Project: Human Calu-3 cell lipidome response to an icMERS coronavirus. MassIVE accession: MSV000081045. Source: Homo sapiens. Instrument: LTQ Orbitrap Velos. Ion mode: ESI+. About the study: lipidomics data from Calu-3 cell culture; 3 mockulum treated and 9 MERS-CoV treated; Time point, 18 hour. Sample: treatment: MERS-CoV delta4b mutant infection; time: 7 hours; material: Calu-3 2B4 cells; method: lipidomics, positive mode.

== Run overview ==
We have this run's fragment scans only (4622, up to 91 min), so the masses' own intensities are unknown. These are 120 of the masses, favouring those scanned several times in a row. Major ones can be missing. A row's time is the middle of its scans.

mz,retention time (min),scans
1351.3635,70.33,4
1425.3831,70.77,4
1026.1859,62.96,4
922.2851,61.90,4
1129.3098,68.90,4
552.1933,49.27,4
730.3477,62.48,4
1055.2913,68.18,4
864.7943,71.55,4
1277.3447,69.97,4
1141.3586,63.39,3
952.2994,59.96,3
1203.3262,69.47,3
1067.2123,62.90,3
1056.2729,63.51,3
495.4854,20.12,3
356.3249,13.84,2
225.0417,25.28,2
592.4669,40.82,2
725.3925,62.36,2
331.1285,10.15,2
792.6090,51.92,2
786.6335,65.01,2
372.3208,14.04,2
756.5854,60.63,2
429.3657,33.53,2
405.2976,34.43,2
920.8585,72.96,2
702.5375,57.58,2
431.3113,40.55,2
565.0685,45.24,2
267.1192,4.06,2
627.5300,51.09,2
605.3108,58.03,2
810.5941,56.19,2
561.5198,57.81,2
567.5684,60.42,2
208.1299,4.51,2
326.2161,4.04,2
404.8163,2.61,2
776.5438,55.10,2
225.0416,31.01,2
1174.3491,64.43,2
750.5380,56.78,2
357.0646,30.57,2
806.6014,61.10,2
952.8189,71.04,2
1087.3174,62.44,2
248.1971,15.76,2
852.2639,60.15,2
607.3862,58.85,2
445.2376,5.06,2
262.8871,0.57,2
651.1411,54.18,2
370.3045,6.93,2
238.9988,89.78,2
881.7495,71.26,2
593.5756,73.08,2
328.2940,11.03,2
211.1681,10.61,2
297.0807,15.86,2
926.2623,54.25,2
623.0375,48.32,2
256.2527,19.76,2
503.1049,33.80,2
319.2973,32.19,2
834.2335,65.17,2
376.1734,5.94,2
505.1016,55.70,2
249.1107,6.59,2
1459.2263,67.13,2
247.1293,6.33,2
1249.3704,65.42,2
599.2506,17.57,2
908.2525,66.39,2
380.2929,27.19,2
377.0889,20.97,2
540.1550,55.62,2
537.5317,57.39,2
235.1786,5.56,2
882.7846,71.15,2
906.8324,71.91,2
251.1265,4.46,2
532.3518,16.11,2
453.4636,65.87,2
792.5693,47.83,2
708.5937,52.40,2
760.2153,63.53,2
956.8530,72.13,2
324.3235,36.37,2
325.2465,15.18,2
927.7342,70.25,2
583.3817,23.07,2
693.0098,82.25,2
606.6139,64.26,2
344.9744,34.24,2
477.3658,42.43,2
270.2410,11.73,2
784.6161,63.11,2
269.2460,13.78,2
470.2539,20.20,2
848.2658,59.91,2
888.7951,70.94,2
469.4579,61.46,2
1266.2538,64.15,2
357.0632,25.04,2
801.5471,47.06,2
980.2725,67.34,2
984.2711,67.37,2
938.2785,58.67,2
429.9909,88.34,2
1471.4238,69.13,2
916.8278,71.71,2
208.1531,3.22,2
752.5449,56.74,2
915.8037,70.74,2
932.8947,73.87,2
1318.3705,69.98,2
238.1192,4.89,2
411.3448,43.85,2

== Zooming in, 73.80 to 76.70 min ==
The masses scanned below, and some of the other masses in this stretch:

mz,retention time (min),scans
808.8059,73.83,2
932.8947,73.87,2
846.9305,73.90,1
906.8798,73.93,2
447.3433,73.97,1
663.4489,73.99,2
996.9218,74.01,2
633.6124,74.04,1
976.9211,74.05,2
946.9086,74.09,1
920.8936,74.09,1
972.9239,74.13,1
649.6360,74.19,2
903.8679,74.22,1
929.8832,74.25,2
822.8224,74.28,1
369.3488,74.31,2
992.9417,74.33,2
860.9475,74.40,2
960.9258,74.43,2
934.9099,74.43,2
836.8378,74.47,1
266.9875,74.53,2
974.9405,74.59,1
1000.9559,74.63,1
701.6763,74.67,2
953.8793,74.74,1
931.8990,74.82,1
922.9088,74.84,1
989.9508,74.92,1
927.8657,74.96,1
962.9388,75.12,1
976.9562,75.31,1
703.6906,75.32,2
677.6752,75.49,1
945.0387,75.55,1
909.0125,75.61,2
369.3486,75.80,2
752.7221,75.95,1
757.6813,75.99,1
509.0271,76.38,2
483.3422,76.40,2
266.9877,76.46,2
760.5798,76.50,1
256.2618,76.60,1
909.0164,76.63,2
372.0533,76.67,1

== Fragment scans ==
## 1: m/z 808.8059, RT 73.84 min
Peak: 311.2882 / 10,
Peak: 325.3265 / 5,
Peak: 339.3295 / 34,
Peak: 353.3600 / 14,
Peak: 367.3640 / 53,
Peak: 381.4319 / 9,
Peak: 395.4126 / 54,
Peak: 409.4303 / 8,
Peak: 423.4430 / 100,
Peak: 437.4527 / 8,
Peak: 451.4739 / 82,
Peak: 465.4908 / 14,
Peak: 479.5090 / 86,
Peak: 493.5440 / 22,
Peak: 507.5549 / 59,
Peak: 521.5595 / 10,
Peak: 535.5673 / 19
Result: Tentative composition C52H106NO4+. A better scan would help confirm this.

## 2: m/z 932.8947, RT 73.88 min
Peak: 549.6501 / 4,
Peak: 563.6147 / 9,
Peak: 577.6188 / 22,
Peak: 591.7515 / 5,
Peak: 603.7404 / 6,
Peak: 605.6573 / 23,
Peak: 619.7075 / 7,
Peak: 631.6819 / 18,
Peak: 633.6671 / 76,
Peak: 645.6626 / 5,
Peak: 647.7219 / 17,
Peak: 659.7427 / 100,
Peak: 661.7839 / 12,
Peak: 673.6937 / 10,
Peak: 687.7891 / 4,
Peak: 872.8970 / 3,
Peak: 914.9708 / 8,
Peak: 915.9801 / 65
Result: Peaks explained: 659.7427 C47H95+, 605.6573 C42H85O+. Tentative composition C60H118NO5+.

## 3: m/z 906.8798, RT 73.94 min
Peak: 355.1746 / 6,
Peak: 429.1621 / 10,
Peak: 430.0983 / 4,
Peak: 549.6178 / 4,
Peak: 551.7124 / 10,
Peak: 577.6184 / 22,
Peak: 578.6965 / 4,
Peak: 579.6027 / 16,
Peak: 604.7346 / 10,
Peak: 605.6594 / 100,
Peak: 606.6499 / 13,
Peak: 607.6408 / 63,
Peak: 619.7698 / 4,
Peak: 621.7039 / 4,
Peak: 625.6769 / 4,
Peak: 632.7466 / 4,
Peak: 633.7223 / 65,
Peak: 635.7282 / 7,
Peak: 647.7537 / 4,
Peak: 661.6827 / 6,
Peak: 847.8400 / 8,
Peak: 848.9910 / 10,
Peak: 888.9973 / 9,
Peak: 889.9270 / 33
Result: Peaks explained: 661.6827 C45H89O2+, 605.6594 C42H85O+. Tentative composition C58H116NO5+.

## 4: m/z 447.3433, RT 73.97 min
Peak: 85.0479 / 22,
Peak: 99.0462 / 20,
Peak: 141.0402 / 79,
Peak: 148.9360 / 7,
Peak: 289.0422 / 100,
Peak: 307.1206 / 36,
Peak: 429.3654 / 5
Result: Tentative composition C28H47O4+. A better scan would help confirm this. Some main peaks are unassigned, so the spectrum may be mixed.

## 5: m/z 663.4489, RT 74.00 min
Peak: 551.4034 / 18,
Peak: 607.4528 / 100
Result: Composition C42H64O4P+; not identified further. A better scan would help confirm this. Some main peaks are unassigned, so the spectrum may be mixed.

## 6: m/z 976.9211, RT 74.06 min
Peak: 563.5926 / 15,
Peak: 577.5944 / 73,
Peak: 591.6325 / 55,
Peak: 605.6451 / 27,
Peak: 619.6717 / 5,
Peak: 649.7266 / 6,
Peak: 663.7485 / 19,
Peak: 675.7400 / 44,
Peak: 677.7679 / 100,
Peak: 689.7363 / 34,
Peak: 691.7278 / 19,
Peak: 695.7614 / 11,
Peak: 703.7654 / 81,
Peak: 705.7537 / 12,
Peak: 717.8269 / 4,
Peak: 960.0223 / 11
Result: Tentative composition C62H122NO6+.

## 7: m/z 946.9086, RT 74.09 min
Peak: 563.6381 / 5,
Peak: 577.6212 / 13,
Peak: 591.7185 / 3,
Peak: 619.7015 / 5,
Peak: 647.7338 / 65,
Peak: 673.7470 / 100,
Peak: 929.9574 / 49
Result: Tentative composition C61H120NO5+. A better scan would help confirm this.

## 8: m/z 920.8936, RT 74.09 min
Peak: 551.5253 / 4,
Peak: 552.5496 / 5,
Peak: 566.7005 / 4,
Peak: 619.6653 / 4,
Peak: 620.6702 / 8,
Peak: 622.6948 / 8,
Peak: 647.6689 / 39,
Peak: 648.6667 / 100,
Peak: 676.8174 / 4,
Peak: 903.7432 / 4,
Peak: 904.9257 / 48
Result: Assigned product ions: 647.6689 C44H87O2+, 620.6702 C42H86NO+. Tentative composition C59H118NO5+.

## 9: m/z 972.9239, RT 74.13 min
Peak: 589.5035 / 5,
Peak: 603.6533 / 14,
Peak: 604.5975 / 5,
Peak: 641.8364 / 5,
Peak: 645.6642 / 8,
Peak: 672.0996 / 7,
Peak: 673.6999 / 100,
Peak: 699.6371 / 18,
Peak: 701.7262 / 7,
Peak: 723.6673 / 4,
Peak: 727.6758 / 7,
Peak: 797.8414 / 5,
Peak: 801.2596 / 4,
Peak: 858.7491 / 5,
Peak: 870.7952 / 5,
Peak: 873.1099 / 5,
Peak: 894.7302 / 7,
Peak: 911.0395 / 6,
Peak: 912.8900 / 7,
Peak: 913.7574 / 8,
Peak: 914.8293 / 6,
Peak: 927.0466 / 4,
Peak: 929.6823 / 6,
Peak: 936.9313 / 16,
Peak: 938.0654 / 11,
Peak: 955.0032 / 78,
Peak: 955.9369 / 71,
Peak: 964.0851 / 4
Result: Tentative composition C63H122NO5+.

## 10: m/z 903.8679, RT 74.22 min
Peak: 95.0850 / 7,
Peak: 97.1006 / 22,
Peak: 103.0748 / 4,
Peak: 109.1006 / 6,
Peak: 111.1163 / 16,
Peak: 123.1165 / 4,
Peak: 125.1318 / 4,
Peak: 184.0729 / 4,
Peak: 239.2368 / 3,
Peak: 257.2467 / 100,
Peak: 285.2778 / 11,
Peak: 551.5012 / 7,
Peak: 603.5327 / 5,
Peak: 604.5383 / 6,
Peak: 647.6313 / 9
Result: Assigned ions: 647.6313 C43H83O3+, 551.5012 C35H67O4+, 285.2778 C18H37O2+, 257.2467 C16H33O2+, 111.1163 C8H15+, 97.1006 C7H13+. Tentative composition C59H115O5+.

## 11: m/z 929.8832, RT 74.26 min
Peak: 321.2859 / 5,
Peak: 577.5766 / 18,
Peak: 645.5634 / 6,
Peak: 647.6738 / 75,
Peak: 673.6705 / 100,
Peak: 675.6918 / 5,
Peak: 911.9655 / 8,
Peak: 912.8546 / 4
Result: Tentative composition C61H117O5+. A better scan would help confirm this.

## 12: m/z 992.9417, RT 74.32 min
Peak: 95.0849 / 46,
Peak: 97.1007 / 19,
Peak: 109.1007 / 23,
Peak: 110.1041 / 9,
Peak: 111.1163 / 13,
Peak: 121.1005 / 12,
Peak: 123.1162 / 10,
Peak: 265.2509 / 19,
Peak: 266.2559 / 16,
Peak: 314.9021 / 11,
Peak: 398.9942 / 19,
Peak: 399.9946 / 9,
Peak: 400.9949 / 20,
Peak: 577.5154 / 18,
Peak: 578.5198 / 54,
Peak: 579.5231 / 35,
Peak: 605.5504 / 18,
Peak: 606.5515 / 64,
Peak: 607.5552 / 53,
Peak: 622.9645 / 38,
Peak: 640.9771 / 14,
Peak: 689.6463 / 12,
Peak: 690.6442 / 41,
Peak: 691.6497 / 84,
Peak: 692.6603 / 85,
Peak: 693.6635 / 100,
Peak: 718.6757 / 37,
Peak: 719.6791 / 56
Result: Tentative composition C63H124NO6+. What was isolated is the M+2 isotope of that ion.

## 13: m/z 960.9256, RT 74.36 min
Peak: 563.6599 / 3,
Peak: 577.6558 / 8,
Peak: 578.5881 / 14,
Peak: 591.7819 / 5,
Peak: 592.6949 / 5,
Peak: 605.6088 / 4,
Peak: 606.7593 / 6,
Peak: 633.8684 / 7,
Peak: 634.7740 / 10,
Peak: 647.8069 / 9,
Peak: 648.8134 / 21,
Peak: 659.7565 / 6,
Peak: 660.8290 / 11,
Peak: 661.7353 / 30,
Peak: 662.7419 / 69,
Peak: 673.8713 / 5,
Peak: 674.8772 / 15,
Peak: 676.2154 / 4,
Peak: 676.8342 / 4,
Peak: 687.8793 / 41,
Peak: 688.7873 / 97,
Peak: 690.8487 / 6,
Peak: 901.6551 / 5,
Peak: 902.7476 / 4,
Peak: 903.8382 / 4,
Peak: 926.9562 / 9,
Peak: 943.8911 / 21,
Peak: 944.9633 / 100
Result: Tentative composition C62H122NO5+. A better scan would help confirm this.

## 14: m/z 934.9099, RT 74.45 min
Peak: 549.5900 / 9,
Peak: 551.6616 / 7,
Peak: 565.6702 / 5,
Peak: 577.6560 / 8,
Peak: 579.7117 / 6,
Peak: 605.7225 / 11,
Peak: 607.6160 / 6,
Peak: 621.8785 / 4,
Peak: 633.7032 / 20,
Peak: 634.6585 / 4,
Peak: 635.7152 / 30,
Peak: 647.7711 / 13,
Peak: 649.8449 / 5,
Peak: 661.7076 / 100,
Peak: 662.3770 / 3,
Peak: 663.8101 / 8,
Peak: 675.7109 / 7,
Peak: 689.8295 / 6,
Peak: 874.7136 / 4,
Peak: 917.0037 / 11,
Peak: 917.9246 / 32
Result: Tentative composition C60H120NO5+. A better scan would help confirm this.

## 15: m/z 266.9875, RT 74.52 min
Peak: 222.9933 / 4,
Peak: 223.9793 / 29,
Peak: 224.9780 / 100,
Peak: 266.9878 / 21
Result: Likely inorganic or metal-containing ion.

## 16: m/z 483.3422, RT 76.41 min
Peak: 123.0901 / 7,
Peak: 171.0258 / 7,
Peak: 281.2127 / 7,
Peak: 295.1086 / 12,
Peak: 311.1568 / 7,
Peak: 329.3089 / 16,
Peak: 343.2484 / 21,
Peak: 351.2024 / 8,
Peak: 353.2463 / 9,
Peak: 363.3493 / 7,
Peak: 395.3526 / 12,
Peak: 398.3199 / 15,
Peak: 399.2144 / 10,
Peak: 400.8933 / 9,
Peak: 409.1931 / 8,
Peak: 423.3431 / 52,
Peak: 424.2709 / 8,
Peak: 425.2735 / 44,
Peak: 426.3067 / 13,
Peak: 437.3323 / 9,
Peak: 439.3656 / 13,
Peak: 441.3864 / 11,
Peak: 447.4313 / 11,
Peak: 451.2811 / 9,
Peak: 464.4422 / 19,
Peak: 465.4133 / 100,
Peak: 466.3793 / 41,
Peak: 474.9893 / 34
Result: Tentative composition C29H48NaO4+. Another ion of the same compound would help confirm this.

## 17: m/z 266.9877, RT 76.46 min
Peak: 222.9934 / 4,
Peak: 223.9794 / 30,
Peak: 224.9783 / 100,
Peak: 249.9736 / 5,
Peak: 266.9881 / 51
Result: Likely inorganic or metal-containing ion.

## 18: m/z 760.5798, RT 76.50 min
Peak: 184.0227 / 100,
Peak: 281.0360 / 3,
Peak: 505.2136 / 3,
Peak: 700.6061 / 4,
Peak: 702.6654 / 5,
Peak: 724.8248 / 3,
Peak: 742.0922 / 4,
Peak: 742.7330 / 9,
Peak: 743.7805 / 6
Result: Tentatively the lipid PC 34:1 (C42H82NO8P, [M+H]+).

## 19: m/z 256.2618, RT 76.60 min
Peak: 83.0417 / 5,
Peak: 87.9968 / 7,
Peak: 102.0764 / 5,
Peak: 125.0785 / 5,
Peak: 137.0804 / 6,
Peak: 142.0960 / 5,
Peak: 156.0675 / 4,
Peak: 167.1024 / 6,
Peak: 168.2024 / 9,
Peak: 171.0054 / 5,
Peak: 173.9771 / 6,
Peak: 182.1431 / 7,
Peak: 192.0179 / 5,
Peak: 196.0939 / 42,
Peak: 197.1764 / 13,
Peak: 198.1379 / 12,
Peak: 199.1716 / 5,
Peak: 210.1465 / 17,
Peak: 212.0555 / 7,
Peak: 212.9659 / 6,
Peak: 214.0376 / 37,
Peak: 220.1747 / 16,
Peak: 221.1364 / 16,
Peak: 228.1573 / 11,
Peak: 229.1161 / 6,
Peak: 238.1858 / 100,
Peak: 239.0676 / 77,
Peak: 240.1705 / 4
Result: Tentative composition C16H34NO+. A better scan would help confirm this. Some main peaks are unassigned, so the spectrum may be mixed.

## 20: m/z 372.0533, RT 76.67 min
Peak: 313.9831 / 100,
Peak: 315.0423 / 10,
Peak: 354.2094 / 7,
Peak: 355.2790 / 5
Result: Likely inorganic or metal-containing ion. A better scan would help confirm this.

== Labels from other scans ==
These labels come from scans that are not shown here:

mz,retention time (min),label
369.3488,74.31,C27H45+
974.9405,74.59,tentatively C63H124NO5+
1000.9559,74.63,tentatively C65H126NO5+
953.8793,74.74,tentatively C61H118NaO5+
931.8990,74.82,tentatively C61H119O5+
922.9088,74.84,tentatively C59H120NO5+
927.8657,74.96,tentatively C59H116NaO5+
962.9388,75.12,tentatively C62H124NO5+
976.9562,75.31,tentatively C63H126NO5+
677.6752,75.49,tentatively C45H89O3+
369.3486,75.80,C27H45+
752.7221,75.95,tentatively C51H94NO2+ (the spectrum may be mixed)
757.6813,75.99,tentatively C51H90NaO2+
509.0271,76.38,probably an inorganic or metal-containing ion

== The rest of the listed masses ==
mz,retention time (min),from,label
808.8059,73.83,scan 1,tentatively C52H106NO4+
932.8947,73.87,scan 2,tentatively C60H118NO5+
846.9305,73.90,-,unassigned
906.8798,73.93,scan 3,tentatively C58H116NO5+
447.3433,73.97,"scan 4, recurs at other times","tentatively C28H47O4+ (the spectrum may be mixed) (perhaps background, or a peak's tail)"
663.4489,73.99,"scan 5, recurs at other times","probably C42H64O4P+ (the spectrum may be mixed) (perhaps background, or a peak's tail)"
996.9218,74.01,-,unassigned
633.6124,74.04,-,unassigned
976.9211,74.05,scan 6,tentatively C62H122NO6+
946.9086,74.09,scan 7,tentatively C61H120NO5+
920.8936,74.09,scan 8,tentatively C59H118NO5+
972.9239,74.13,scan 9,tentatively C63H122NO5+
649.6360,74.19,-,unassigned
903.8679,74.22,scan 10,tentatively C59H115O5+
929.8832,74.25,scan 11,tentatively C61H117O5+
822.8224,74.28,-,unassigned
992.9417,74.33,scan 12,perhaps an isotope peak of C63H124NO6+
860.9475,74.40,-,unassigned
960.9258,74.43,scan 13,tentatively C62H122NO5+
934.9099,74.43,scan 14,tentatively C60H120NO5+
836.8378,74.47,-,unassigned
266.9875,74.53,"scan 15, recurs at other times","probably an inorganic or metal-containing ion (perhaps background, or a peak's tail)"
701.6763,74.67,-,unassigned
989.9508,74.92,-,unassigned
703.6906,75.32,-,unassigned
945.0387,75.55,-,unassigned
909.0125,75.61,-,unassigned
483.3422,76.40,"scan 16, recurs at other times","tentatively C29H48NaO4+ (perhaps background, or a peak's tail)"
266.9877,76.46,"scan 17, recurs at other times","probably an inorganic or metal-containing ion (perhaps background, or a peak's tail)"
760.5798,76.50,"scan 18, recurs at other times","tentatively PC 34:1, C42H82NO8P [M+H]+ (perhaps background, or a peak's tail)"
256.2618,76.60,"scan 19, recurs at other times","tentatively C16H34NO+ (the spectrum may be mixed) (perhaps background, or a peak's tail)"
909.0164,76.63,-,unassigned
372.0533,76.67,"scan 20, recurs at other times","probably an inorganic or metal-containing ion (perhaps background, or a peak's tail)"